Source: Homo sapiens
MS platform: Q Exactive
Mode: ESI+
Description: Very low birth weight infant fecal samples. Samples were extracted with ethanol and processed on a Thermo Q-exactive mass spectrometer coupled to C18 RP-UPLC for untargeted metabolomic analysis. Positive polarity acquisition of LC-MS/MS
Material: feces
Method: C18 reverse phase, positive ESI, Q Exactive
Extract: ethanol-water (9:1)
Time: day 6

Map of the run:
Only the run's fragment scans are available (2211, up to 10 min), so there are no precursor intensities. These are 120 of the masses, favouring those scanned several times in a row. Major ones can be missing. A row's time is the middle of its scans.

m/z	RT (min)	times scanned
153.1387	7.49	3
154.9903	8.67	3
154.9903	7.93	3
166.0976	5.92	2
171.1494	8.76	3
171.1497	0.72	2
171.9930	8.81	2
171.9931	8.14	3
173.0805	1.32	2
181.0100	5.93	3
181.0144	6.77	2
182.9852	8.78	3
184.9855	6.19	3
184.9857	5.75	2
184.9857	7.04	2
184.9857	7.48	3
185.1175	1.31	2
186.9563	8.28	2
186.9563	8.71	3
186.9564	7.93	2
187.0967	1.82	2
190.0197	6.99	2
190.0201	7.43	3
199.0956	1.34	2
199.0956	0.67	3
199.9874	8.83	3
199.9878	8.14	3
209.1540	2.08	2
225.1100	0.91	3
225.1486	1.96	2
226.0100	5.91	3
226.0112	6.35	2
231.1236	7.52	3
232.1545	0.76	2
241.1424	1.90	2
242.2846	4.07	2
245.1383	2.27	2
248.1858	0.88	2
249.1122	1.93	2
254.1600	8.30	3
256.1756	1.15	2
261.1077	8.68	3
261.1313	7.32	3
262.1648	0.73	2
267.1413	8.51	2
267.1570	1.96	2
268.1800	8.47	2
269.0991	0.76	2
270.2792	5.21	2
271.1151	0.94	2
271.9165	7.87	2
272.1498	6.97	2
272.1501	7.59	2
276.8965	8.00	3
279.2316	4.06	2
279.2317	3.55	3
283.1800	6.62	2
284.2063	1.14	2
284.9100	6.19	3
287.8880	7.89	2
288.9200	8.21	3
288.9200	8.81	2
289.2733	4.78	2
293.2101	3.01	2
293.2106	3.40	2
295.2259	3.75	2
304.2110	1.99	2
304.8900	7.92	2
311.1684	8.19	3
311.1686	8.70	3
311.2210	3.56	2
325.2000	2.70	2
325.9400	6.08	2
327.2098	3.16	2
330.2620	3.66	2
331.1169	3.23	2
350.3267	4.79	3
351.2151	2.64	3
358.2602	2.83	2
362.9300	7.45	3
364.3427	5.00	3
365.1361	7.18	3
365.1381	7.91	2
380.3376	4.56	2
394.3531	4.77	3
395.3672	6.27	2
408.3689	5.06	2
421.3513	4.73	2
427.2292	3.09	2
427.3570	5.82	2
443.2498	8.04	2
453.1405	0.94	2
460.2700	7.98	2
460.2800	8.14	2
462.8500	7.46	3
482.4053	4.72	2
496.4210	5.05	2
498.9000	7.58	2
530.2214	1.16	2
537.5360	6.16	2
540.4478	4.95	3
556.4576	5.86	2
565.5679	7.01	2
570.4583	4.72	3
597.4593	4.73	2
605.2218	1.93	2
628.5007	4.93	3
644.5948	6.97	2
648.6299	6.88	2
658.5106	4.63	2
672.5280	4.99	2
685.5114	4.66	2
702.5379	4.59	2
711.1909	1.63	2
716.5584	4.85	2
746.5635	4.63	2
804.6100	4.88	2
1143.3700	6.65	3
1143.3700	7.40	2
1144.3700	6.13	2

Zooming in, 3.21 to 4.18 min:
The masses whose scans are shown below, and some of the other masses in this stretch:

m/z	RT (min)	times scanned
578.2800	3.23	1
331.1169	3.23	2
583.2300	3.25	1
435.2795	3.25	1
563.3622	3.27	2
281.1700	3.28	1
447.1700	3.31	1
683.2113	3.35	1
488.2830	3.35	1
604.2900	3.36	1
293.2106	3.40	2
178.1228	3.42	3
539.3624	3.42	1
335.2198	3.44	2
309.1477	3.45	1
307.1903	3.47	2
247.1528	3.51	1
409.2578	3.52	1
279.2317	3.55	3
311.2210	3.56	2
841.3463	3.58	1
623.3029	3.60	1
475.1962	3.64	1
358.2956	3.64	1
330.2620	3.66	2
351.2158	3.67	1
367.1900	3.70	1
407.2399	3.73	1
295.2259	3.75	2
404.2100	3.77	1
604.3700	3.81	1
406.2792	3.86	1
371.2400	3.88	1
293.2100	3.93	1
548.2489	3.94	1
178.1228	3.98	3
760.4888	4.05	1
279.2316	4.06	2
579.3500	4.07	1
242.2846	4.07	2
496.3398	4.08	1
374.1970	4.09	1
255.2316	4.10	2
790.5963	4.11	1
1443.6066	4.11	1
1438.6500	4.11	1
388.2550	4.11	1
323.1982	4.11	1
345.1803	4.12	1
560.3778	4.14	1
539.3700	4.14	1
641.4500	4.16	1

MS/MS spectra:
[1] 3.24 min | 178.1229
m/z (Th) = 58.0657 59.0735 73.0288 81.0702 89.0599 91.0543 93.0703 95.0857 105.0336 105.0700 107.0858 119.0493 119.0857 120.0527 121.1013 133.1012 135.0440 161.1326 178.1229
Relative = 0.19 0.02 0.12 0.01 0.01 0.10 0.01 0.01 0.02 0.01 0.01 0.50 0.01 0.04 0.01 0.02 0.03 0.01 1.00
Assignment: Composition C11H16NO+; not identified further.
Chance of each structure for C11H16NO [M]+:
(3-formylphenyl)methyl-trimethylazanium, C[N+](C)(C)Cc1cccc(C=O)c1 (0.34)
(2-formylphenyl)methyl-trimethylazanium, C[N+](C)(C)Cc1ccccc1C=O (0.27)
trimethyl(phenacyl)azanium, C[N+](C)(C)CC(=O)c1ccccc1 (0.16)
(4-formylphenyl)methyl-trimethylazanium, C[N+](C)(C)Cc1ccc(C=O)cc1 (0.04)
other (0.19)
Peak assignments:
58.0657 C3H8N+
91.0543 C7H7+ (C4H9NO lost)
119.0493 C8H7O+ (C3H9N lost)
178.1229 C11H16NO+ precursor

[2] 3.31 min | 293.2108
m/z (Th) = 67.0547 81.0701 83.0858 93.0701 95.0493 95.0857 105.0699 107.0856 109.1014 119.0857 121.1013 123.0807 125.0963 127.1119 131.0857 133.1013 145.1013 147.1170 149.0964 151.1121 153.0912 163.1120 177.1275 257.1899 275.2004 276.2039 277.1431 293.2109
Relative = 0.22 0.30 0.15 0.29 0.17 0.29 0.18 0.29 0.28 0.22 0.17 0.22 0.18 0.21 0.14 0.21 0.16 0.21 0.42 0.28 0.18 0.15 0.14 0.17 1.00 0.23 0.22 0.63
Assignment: Composition C18H29O3+; not identified further.
Peak assignments:
67.0547 C5H7+
81.0701 C6H9+
83.0858 C6H11+
93.0701 C7H9+
95.0493 C6H7O+
95.0857 C7H11+
105.0699 C8H9+
107.0856 C8H11+
109.1014 C8H13+
119.0857 C9H11+
121.1013 C9H13+
123.0807 C8H11O+
125.0963 C8H13O+
127.1119 C8H15O+
131.0857 C10H11+
133.1013 C10H13+
145.1013 C11H13+
147.1170 C11H15+
149.0964 C10H13O+
151.1121 C10H15O+
153.0912 C9H13O2+
163.1120 C11H15O+
177.1275 C12H17O+
257.1899 C18H25O+ (2 H2O lost)
275.2004 C18H27O2+ (H2O lost)
293.2109 C18H29O3+ precursor

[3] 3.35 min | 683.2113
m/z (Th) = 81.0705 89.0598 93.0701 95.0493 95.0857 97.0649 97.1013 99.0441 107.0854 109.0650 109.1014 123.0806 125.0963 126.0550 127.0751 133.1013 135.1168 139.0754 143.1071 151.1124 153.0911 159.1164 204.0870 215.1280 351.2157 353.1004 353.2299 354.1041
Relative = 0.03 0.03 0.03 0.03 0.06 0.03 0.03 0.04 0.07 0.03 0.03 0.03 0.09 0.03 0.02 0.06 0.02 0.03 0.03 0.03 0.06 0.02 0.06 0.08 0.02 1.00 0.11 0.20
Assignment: Best ion formula, uncertain: C36H36NaO12+. Another ion of the same compound would help confirm this.
Peak assignments:
95.0857 C7H11+
107.0854 C8H11+
125.0963 C8H13O+
133.1013 C10H13+
153.0911 C9H13O2+
215.1280 C11H19O4+

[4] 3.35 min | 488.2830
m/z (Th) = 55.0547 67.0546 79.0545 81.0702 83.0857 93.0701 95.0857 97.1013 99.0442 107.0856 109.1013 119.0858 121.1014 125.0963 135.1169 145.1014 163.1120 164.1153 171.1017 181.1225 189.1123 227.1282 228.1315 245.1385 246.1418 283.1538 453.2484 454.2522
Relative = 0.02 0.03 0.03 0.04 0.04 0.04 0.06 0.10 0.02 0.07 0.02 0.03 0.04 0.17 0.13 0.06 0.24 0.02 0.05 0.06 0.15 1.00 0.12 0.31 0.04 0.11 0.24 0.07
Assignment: Neutral losses: H2O + NH3 to 453.2484. Low-mass fragments fit 145.1014 C11H13+, 135.1169 C10H15+, 107.0856 C8H11+, 97.1013 C7H13+, 95.0857 C7H11+.

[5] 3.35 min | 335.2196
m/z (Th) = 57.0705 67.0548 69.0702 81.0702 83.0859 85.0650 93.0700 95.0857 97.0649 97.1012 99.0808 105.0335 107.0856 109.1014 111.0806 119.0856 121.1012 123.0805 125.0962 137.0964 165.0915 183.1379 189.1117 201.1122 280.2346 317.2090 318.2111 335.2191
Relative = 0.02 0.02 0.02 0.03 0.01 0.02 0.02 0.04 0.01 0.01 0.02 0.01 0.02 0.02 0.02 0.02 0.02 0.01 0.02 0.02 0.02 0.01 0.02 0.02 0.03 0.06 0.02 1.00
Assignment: Best ion formula, uncertain: C18H32NaO4+.
Peak assignments:
57.0705 C4H9+
67.0548 C5H7+
69.0702 C5H9+
81.0702 C6H9+
83.0859 C6H11+
85.0650 C5H9O+
93.0700 C7H9+
95.0857 C7H11+
97.0649 C6H9O+
97.1012 C7H13+
99.0808 C6H11O+
105.0335 C7H5O+
107.0856 C8H11+
109.1014 C8H13+
111.0806 C7H11O+
119.0856 C9H11+
121.1012 C9H13+
123.0805 C8H11O+
125.0962 C8H13O+
137.0964 C9H13O+
165.0915 C10H13O2+
183.1379 C11H19O2+
189.1117 C9H17O4+
201.1122 C10H17O4+
317.2090 C18H30NaO3+ (H2O lost)
335.2191 C18H32NaO4+ precursor

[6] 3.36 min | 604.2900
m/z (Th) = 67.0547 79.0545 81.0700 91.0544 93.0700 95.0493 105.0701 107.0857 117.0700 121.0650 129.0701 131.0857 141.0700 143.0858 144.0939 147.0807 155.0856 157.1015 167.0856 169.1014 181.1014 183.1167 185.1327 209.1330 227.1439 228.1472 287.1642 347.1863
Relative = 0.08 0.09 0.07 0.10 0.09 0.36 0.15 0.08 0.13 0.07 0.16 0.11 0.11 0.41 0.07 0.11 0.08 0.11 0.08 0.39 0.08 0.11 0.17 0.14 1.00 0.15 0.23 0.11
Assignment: Low-mass fragments fit 169.1014 C13H13+, 157.1015 C12H13+, 155.0856 C12H11+, 143.0858 C11H11+, 141.0700 C11H9+, 131.0857 C10H11+, 129.0701 C10H9+, 117.0700 C9H9+, 107.0857 C8H11+, 105.0701 C8H9+, 93.0700 C7H9+, 91.0544 C7H7+, 81.0700 C6H9+, 79.0545 C6H7+, 67.0547 C5H7+. Formula candidates: C35H42NO8+, score 0.13.

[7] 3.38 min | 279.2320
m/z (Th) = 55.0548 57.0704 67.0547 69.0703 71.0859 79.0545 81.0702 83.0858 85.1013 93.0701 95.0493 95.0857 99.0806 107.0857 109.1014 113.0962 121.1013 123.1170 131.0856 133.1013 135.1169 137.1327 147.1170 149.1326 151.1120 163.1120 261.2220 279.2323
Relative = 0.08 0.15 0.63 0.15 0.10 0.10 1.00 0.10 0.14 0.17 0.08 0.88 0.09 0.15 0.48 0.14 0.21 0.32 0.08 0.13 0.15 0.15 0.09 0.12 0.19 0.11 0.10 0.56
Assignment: Composition C18H31O2+; not identified further.
Peak assignments:
55.0548 C4H7+
57.0704 C4H9+
67.0547 C5H7+
69.0703 C5H9+
71.0859 C5H11+
79.0545 C6H7+
81.0702 C6H9+
83.0858 C6H11+
85.1013 C6H13+
93.0701 C7H9+
95.0493 C6H7O+
95.0857 C7H11+
99.0806 C6H11O+
107.0857 C8H11+
109.1014 C8H13+
113.0962 C7H13O+
121.1013 C9H13+
123.1170 C9H15+
131.0856 C10H11+
133.1013 C10H13+
135.1169 C10H15+
137.1327 C10H17+
147.1170 C11H15+
149.1326 C11H17+
151.1120 C10H15O+
163.1120 C11H15O+
261.2220 C18H29O+ (H2O lost)
279.2323 C18H31O2+ precursor

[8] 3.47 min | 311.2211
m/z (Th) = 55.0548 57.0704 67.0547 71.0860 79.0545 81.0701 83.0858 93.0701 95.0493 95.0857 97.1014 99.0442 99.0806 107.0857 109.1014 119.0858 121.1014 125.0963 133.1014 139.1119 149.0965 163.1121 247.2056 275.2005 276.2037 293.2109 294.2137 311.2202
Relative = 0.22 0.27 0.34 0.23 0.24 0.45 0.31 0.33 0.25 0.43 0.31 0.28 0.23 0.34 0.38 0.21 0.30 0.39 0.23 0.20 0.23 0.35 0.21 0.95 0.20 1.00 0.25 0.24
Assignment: Composition C18H31O4+; not identified further.
Peak assignments:
55.0548 C4H7+
57.0704 C4H9+
67.0547 C5H7+
71.0860 C5H11+
79.0545 C6H7+
81.0701 C6H9+
83.0858 C6H11+
93.0701 C7H9+
95.0493 C6H7O+
95.0857 C7H11+
97.1014 C7H13+
99.0442 C5H7O2+
99.0806 C6H11O+
107.0857 C8H11+
109.1014 C8H13+
119.0858 C9H11+
121.1014 C9H13+
125.0963 C8H13O+
133.1014 C10H13+
139.1119 C9H15O+
149.0965 C10H13O+
163.1121 C11H15O+
247.2056 C17H27O+ (CH2O2 + H2O lost)
275.2005 C18H27O2+ (2 H2O lost)
293.2109 C18H29O3+ (H2O lost)
311.2202 C18H31O4+ precursor

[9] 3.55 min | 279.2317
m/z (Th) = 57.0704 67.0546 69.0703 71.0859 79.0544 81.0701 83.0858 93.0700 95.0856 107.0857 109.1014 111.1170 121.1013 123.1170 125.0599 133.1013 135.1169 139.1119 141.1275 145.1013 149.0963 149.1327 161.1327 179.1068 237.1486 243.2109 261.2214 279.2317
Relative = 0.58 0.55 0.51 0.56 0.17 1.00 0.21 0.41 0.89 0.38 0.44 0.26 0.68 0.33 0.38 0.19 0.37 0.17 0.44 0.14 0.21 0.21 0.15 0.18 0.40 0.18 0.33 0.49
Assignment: Composition C18H31O2+; not identified further.
Peak assignments:
57.0704 C4H9+
67.0546 C5H7+
69.0703 C5H9+
71.0859 C5H11+
79.0544 C6H7+
81.0701 C6H9+
83.0858 C6H11+
93.0700 C7H9+
95.0856 C7H11+
107.0857 C8H11+
109.1014 C8H13+
111.1170 C8H15+
121.1013 C9H13+
123.1170 C9H15+
125.0599 C7H9O2+
133.1013 C10H13+
135.1169 C10H15+
139.1119 C9H15O+
141.1275 C9H17O+
145.1013 C11H13+
149.0963 C10H13O+
149.1327 C11H17+
161.1327 C12H17+
179.1068 C11H15O2+
243.2109 C18H27+ (2 H2O lost)
261.2214 C18H29O+ (H2O lost)
279.2317 C18H31O2+ precursor

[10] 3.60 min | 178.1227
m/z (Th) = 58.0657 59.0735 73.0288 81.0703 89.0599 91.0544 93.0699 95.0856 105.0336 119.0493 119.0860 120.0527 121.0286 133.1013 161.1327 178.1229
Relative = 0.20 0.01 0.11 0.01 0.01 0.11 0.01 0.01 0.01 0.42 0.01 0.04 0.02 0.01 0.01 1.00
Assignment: Composition C11H16NO+; not identified further.
Chance of each structure for C11H16NO [M]+:
(3-formylphenyl)methyl-trimethylazanium, C[N+](C)(C)Cc1cccc(C=O)c1 (0.34)
(2-formylphenyl)methyl-trimethylazanium, C[N+](C)(C)Cc1ccccc1C=O (0.27)
trimethyl(phenacyl)azanium, C[N+](C)(C)CC(=O)c1ccccc1 (0.16)
(4-formylphenyl)methyl-trimethylazanium, C[N+](C)(C)Cc1ccc(C=O)cc1 (0.04)
other (0.19)
Peak assignments:
58.0657 C3H8N+
91.0544 C7H7+ (C4H9NO lost)
119.0493 C8H7O+ (C3H9N lost)
178.1229 C11H16NO+ precursor

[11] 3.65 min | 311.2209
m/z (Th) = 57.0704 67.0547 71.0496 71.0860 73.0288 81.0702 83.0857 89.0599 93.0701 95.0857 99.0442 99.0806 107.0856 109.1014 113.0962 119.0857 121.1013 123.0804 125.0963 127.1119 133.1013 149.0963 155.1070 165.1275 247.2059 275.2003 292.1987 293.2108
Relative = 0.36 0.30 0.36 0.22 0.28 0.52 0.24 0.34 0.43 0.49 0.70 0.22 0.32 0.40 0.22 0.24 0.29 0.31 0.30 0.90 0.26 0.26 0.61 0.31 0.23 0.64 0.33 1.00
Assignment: Composition C18H31O4+; not identified further.
Peak assignments:
57.0704 C4H9+
67.0547 C5H7+
71.0496 C4H7O+
71.0860 C5H11+
73.0288 C3H5O2+
81.0702 C6H9+
83.0857 C6H11+
93.0701 C7H9+
95.0857 C7H11+
99.0442 C5H7O2+
99.0806 C6H11O+
107.0856 C8H11+
109.1014 C8H13+
113.0962 C7H13O+
119.0857 C9H11+
121.1013 C9H13+
123.0804 C8H11O+
125.0963 C8H13O+
127.1119 C8H15O+
133.1013 C10H13+
149.0963 C10H13O+
155.1070 C9H15O2+
165.1275 C11H17O+
247.2059 C17H27O+ (CH2O2 + H2O lost)
275.2003 C18H27O2+ (2 H2O lost)
293.2108 C18H29O3+ (H2O lost)

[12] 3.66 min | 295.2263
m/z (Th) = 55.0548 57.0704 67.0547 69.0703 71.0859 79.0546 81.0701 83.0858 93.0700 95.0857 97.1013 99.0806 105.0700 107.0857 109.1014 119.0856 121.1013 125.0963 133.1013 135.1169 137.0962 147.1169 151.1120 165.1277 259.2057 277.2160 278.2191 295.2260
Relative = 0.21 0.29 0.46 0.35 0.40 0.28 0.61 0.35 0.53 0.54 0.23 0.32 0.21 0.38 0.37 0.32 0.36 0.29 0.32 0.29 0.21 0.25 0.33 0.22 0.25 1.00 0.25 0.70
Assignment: Composition C18H31O3+; not identified further.
Peak assignments:
55.0548 C4H7+
57.0704 C4H9+
67.0547 C5H7+
69.0703 C5H9+
71.0859 C5H11+
79.0546 C6H7+
81.0701 C6H9+
83.0858 C6H11+
93.0700 C7H9+
95.0857 C7H11+
97.1013 C7H13+
99.0806 C6H11O+
105.0700 C8H9+
107.0857 C8H11+
109.1014 C8H13+
119.0856 C9H11+
121.1013 C9H13+
125.0963 C8H13O+
133.1013 C10H13+
135.1169 C10H15+
137.0962 C9H13O+
147.1169 C11H15+
151.1120 C10H15O+
165.1277 C11H17O+
259.2057 C18H27O+ (2 H2O lost)
277.2160 C18H29O2+ (H2O lost)
295.2260 C18H31O3+ precursor

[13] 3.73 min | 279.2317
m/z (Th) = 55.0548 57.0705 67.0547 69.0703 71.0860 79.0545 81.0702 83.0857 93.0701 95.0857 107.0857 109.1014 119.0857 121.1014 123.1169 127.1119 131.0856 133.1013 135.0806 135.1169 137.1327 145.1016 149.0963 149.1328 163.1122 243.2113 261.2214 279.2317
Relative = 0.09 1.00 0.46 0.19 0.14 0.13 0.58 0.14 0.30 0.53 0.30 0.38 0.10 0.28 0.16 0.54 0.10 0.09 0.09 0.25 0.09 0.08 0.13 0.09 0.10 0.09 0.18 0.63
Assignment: Composition C18H31O2+; not identified further.
Peak assignments:
55.0548 C4H7+
57.0705 C4H9+
67.0547 C5H7+
69.0703 C5H9+
71.0860 C5H11+
79.0545 C6H7+
81.0702 C6H9+
83.0857 C6H11+
93.0701 C7H9+
95.0857 C7H11+
107.0857 C8H11+
109.1014 C8H13+
119.0857 C9H11+
121.1014 C9H13+
123.1169 C9H15+
127.1119 C8H15O+
131.0856 C10H11+
133.1013 C10H13+
135.0806 C9H11O+
135.1169 C10H15+
137.1327 C10H17+
145.1016 C11H13+
149.0963 C10H13O+
149.1328 C11H17+
163.1122 C11H15O+
243.2113 C18H27+ (2 H2O lost)
261.2214 C18H29O+ (H2O lost)
279.2317 C18H31O2+ precursor

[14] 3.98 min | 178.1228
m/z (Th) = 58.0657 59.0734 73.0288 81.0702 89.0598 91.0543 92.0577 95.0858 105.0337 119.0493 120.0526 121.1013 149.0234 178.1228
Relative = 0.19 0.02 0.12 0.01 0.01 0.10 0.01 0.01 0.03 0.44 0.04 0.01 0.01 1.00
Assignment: Composition C11H16NO+; not identified further.
Chance of each structure for C11H16NO [M]+:
(2-formylphenyl)methyl-trimethylazanium, C[N+](C)(C)Cc1ccccc1C=O (0.16)
trimethyl(phenacyl)azanium, C[N+](C)(C)CC(=O)c1ccccc1 (0.09)
(3-formylphenyl)methyl-trimethylazanium, C[N+](C)(C)Cc1cccc(C=O)c1 (0.06)
other (0.69)
Peak assignments:
58.0657 C3H8N+
91.0543 C7H7+ (C4H9NO lost)
105.0337 C7H5O+ (C4H11N lost)
119.0493 C8H7O+ (C3H9N lost)
178.1228 C11H16NO+ precursor

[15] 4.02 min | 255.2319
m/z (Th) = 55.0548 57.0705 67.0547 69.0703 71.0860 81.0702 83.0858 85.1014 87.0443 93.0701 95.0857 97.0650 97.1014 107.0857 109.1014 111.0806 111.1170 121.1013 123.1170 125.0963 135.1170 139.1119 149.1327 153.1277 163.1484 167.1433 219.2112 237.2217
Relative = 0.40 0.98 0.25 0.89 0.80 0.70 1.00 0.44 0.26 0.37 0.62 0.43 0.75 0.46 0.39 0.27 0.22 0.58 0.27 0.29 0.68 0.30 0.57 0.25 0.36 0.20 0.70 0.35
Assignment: Composition C16H31O2+; not identified further.
Peak assignments:
55.0548 C4H7+
57.0705 C4H9+
67.0547 C5H7+
69.0703 C5H9+
71.0860 C5H11+
81.0702 C6H9+
83.0858 C6H11+
85.1014 C6H13+
87.0443 C4H7O2+
93.0701 C7H9+
95.0857 C7H11+
97.0650 C6H9O+
97.1014 C7H13+
107.0857 C8H11+
109.1014 C8H13+
111.0806 C7H11O+
111.1170 C8H15+
121.1013 C9H13+
123.1170 C9H15+
125.0963 C8H13O+
135.1170 C10H15+
139.1119 C9H15O+
153.1277 C10H17O+
167.1433 C11H19O+ (C5H12O lost)
219.2112 C16H27+ (2 H2O lost)
237.2217 C16H29O+ (H2O lost)

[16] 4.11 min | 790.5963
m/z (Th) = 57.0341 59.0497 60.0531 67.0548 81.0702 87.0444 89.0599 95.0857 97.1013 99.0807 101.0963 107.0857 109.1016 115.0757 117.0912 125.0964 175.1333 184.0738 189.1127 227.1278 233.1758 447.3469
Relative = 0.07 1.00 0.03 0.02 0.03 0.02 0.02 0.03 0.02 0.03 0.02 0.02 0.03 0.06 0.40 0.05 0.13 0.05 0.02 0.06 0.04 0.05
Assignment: Low-mass fragments fit 59.0497 C3H7O+, 57.0341 C3H5O+.

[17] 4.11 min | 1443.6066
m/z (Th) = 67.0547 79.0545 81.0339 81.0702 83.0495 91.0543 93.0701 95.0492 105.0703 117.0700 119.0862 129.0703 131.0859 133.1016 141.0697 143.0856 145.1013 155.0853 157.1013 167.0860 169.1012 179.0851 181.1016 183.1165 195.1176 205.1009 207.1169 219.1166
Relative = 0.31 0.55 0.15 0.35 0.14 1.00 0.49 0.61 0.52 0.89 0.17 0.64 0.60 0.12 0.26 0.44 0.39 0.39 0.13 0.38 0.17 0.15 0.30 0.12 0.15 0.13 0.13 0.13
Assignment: Low-mass fragments fit 169.1012 C13H13+, 157.1013 C12H13+, 155.0853 C12H11+, 145.1013 C11H13+, 143.0856 C11H11+, 141.0697 C11H9+, 133.1016 C10H13+, 131.0859 C10H11+, 129.0703 C10H9+, 119.0862 C9H11+, 117.0700 C9H9+, 105.0703 C8H9+, 93.0701 C7H9+, 91.0543 C7H7+, 81.0702 C6H9+, 81.0339 C5H5O+, 79.0545 C6H7+, 67.0547 C5H7+. Commonly read as 91.0543 (benzyl or tropylium), though other structures fit.

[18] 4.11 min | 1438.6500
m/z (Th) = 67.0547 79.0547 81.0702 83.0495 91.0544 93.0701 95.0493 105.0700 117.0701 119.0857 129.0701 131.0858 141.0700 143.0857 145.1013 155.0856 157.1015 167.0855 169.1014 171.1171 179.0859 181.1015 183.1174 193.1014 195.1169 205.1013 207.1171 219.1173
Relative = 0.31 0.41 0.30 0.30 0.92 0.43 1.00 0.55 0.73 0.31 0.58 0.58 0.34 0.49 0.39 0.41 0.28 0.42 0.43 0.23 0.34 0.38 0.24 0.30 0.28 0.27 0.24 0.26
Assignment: Low-mass fragments fit 171.1171 C13H15+, 169.1014 C13H13+, 157.1015 C12H13+, 155.0856 C12H11+, 145.1013 C11H13+, 143.0857 C11H11+, 141.0700 C11H9+, 131.0858 C10H11+, 129.0701 C10H9+, 119.0857 C9H11+, 117.0701 C9H9+, 105.0700 C8H9+, 93.0701 C7H9+, 91.0544 C7H7+, 83.0495 C5H7O+, 81.0702 C6H9+, 79.0547 C6H7+, 67.0547 C5H7+. Commonly read as 91.0544 (benzyl or tropylium), though other structures fit.

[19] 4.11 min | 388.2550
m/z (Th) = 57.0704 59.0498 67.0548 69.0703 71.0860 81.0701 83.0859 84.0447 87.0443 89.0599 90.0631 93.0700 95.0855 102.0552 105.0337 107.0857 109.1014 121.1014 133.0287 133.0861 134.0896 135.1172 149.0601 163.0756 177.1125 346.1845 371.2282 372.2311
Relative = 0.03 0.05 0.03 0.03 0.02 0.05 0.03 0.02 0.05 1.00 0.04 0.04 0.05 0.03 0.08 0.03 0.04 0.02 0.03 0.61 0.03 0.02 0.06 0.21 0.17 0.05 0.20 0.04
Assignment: Likely Octaethylene glycol, OCCOCCOCCOCCOCCOCCOCCOCCO or a close isomer (C16H34O9, [M+NH4]+).
Chance of each structure for C16H34O9 [M+NH4]+:
Octaethylene glycol, OCCOCCOCCOCCOCCOCCOCCOCCO (0.49)
other (0.51)
Peak assignments:
59.0498 C3H7O+
81.0701 C6H9+
87.0443 C4H7O2+
89.0599 C4H9O2+
95.0855 C7H11+
105.0337 C7H5O+
133.0861 C6H13O3+
149.0601 C9H9O2+
163.0756 C10H11O2+
177.1125 C8H17O4+
371.2282 C16H35O9+ (NH3 lost)

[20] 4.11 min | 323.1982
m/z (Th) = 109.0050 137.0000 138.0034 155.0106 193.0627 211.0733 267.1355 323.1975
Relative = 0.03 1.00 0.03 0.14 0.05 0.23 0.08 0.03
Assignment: Likely butyl 3-dibutoxyphosphorylpropanoate, CCCCOC(=O)CCP(=O)(OCCCC)OCCCC (C15H31O5P, [M+H]+).
Chance of each structure for C15H31O5P [M+H]+:
butyl 3-dibutoxyphosphorylpropanoate, CCCCOC(=O)CCP(=O)(OCCCC)OCCCC (0.73)
other (0.27)
Peak assignments:
137.0000 C3H6O4P+
155.0106 C3H8O5P+
193.0627 C7H14O4P+
211.0733 C7H16O5P+
267.1355 C11H24O5P+ (C4H8 lost)
323.1975 C15H32O5P+ precursor

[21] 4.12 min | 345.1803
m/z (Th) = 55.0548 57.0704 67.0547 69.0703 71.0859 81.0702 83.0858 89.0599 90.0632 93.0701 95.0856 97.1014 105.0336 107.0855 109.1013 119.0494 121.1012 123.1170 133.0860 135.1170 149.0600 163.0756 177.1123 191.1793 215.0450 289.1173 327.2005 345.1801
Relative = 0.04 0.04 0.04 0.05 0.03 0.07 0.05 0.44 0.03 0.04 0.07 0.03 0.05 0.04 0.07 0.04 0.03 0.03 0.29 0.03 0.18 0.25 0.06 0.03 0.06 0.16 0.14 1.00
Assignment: Appears at about the same time as scan 20, and together they fit one molecule, C15H31O5P, as [M+H]+ there and [M+Na]+ here. Tentatively butyl 3-dibutoxyphosphorylpropanoate, CCCCOC(=O)CCP(=O)(OCCCC)OCCCC (C15H31O5P, [M+Na]+). Another ion of the same compound would help confirm this.
Peak assignments:
55.0548 C4H7+
57.0704 C4H9+
67.0547 C5H7+
69.0703 C5H9+
71.0859 C5H11+
81.0702 C6H9+
83.0858 C6H11+
89.0599 C4H9O2+
93.0701 C7H9+
95.0856 C7H11+
97.1014 C7H13+
105.0336 C7H5O+
107.0855 C8H11+
109.1013 C8H13+
119.0494 C8H7O+
121.1012 C9H13+
123.1170 C9H15+
135.1170 C10H15+
149.0600 C9H9O2+
163.0756 C10H11O2+
191.1793 C14H23+
215.0450 C7H13NaO4P+
289.1173 C11H23NaO5P+ (C4H8 lost)
345.1801 C15H31NaO5P+ precursor

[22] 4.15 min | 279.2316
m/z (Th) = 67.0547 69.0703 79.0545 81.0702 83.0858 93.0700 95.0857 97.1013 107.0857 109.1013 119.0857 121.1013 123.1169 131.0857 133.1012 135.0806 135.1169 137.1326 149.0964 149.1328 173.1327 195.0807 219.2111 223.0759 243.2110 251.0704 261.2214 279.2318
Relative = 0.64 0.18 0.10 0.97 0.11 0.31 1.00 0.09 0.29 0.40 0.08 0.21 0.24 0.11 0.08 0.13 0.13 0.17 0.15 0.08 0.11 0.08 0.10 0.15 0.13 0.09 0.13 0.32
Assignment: Composition C18H31O2+; not identified further.
Peak assignments:
67.0547 C5H7+
69.0703 C5H9+
79.0545 C6H7+
81.0702 C6H9+
83.0858 C6H11+
93.0700 C7H9+
95.0857 C7H11+
97.1013 C7H13+
107.0857 C8H11+
109.1013 C8H13+
119.0857 C9H11+
121.1013 C9H13+
123.1169 C9H15+
131.0857 C10H11+
133.1012 C10H13+
135.0806 C9H11O+
135.1169 C10H15+
137.1326 C10H17+
149.0964 C10H13O+
149.1328 C11H17+
219.2111 C16H27+ (C2H4O2 lost)
243.2110 C18H27+ (2 H2O lost)
261.2214 C18H29O+ (H2O lost)
279.2318 C18H31O2+ precursor

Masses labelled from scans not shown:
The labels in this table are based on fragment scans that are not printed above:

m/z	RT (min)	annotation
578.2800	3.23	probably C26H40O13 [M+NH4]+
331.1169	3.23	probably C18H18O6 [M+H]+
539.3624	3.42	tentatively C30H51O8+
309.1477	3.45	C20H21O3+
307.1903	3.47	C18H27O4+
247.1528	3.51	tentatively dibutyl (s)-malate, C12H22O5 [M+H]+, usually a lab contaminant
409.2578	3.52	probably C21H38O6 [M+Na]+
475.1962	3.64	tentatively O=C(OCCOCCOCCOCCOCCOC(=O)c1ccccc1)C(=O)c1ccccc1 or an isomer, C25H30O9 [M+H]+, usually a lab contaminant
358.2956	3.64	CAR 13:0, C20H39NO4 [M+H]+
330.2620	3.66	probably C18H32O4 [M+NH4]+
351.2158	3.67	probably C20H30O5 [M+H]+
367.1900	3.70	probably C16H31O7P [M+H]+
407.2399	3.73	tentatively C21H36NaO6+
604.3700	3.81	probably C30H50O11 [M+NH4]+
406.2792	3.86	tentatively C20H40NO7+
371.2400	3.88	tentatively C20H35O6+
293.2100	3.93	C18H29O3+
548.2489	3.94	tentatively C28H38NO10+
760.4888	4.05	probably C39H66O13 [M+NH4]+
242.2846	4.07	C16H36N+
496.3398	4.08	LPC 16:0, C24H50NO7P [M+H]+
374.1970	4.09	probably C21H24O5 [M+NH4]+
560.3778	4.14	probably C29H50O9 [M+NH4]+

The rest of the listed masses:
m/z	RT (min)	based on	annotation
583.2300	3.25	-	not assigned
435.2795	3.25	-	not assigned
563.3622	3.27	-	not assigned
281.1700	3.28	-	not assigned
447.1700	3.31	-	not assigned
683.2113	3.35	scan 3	tentatively C36H36NaO12+
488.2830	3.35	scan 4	not assigned
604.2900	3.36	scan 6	not assigned
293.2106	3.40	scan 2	C18H29O3+
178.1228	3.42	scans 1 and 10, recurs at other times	C11H16NO+ (perhaps background, or a peak's tail)
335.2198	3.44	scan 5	tentatively C18H32NaO4+
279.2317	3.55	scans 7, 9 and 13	C18H31O2+
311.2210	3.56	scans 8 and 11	C18H31O4+
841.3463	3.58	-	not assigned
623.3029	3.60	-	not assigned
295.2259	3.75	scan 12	C18H31O3+
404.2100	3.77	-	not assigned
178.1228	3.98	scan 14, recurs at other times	C11H16NO+ (perhaps background, or a peak's tail)
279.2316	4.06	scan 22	C18H31O2+
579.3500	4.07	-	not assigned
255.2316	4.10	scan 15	C16H31O2+
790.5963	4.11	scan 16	not assigned
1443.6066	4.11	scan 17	not assigned
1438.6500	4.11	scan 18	not assigned
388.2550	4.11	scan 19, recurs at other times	likely Octaethylene glycol or an isomer, C16H34O9 [M+NH4]+, usually a lab contaminant (perhaps background, or a peak's tail)
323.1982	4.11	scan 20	likely butyl 3-dibutoxyphosphorylpropanoate, C15H31O5P [M+H]+, usually a lab contaminant
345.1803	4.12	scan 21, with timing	probably [M+Na]+ of the molecule that gives 323.1982 (likely butyl 3-dibutoxyphosphorylpropanoate), usually a lab contaminant
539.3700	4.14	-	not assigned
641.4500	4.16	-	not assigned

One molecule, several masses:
- At 4.11 min, 2 masses probably come from one molecule, likely butyl 3-dibutoxyphosphorylpropanoate (C15H31O5P), usually a lab contaminant: 323.1982 [M+H]+ and 345.1803 [M+Na]+.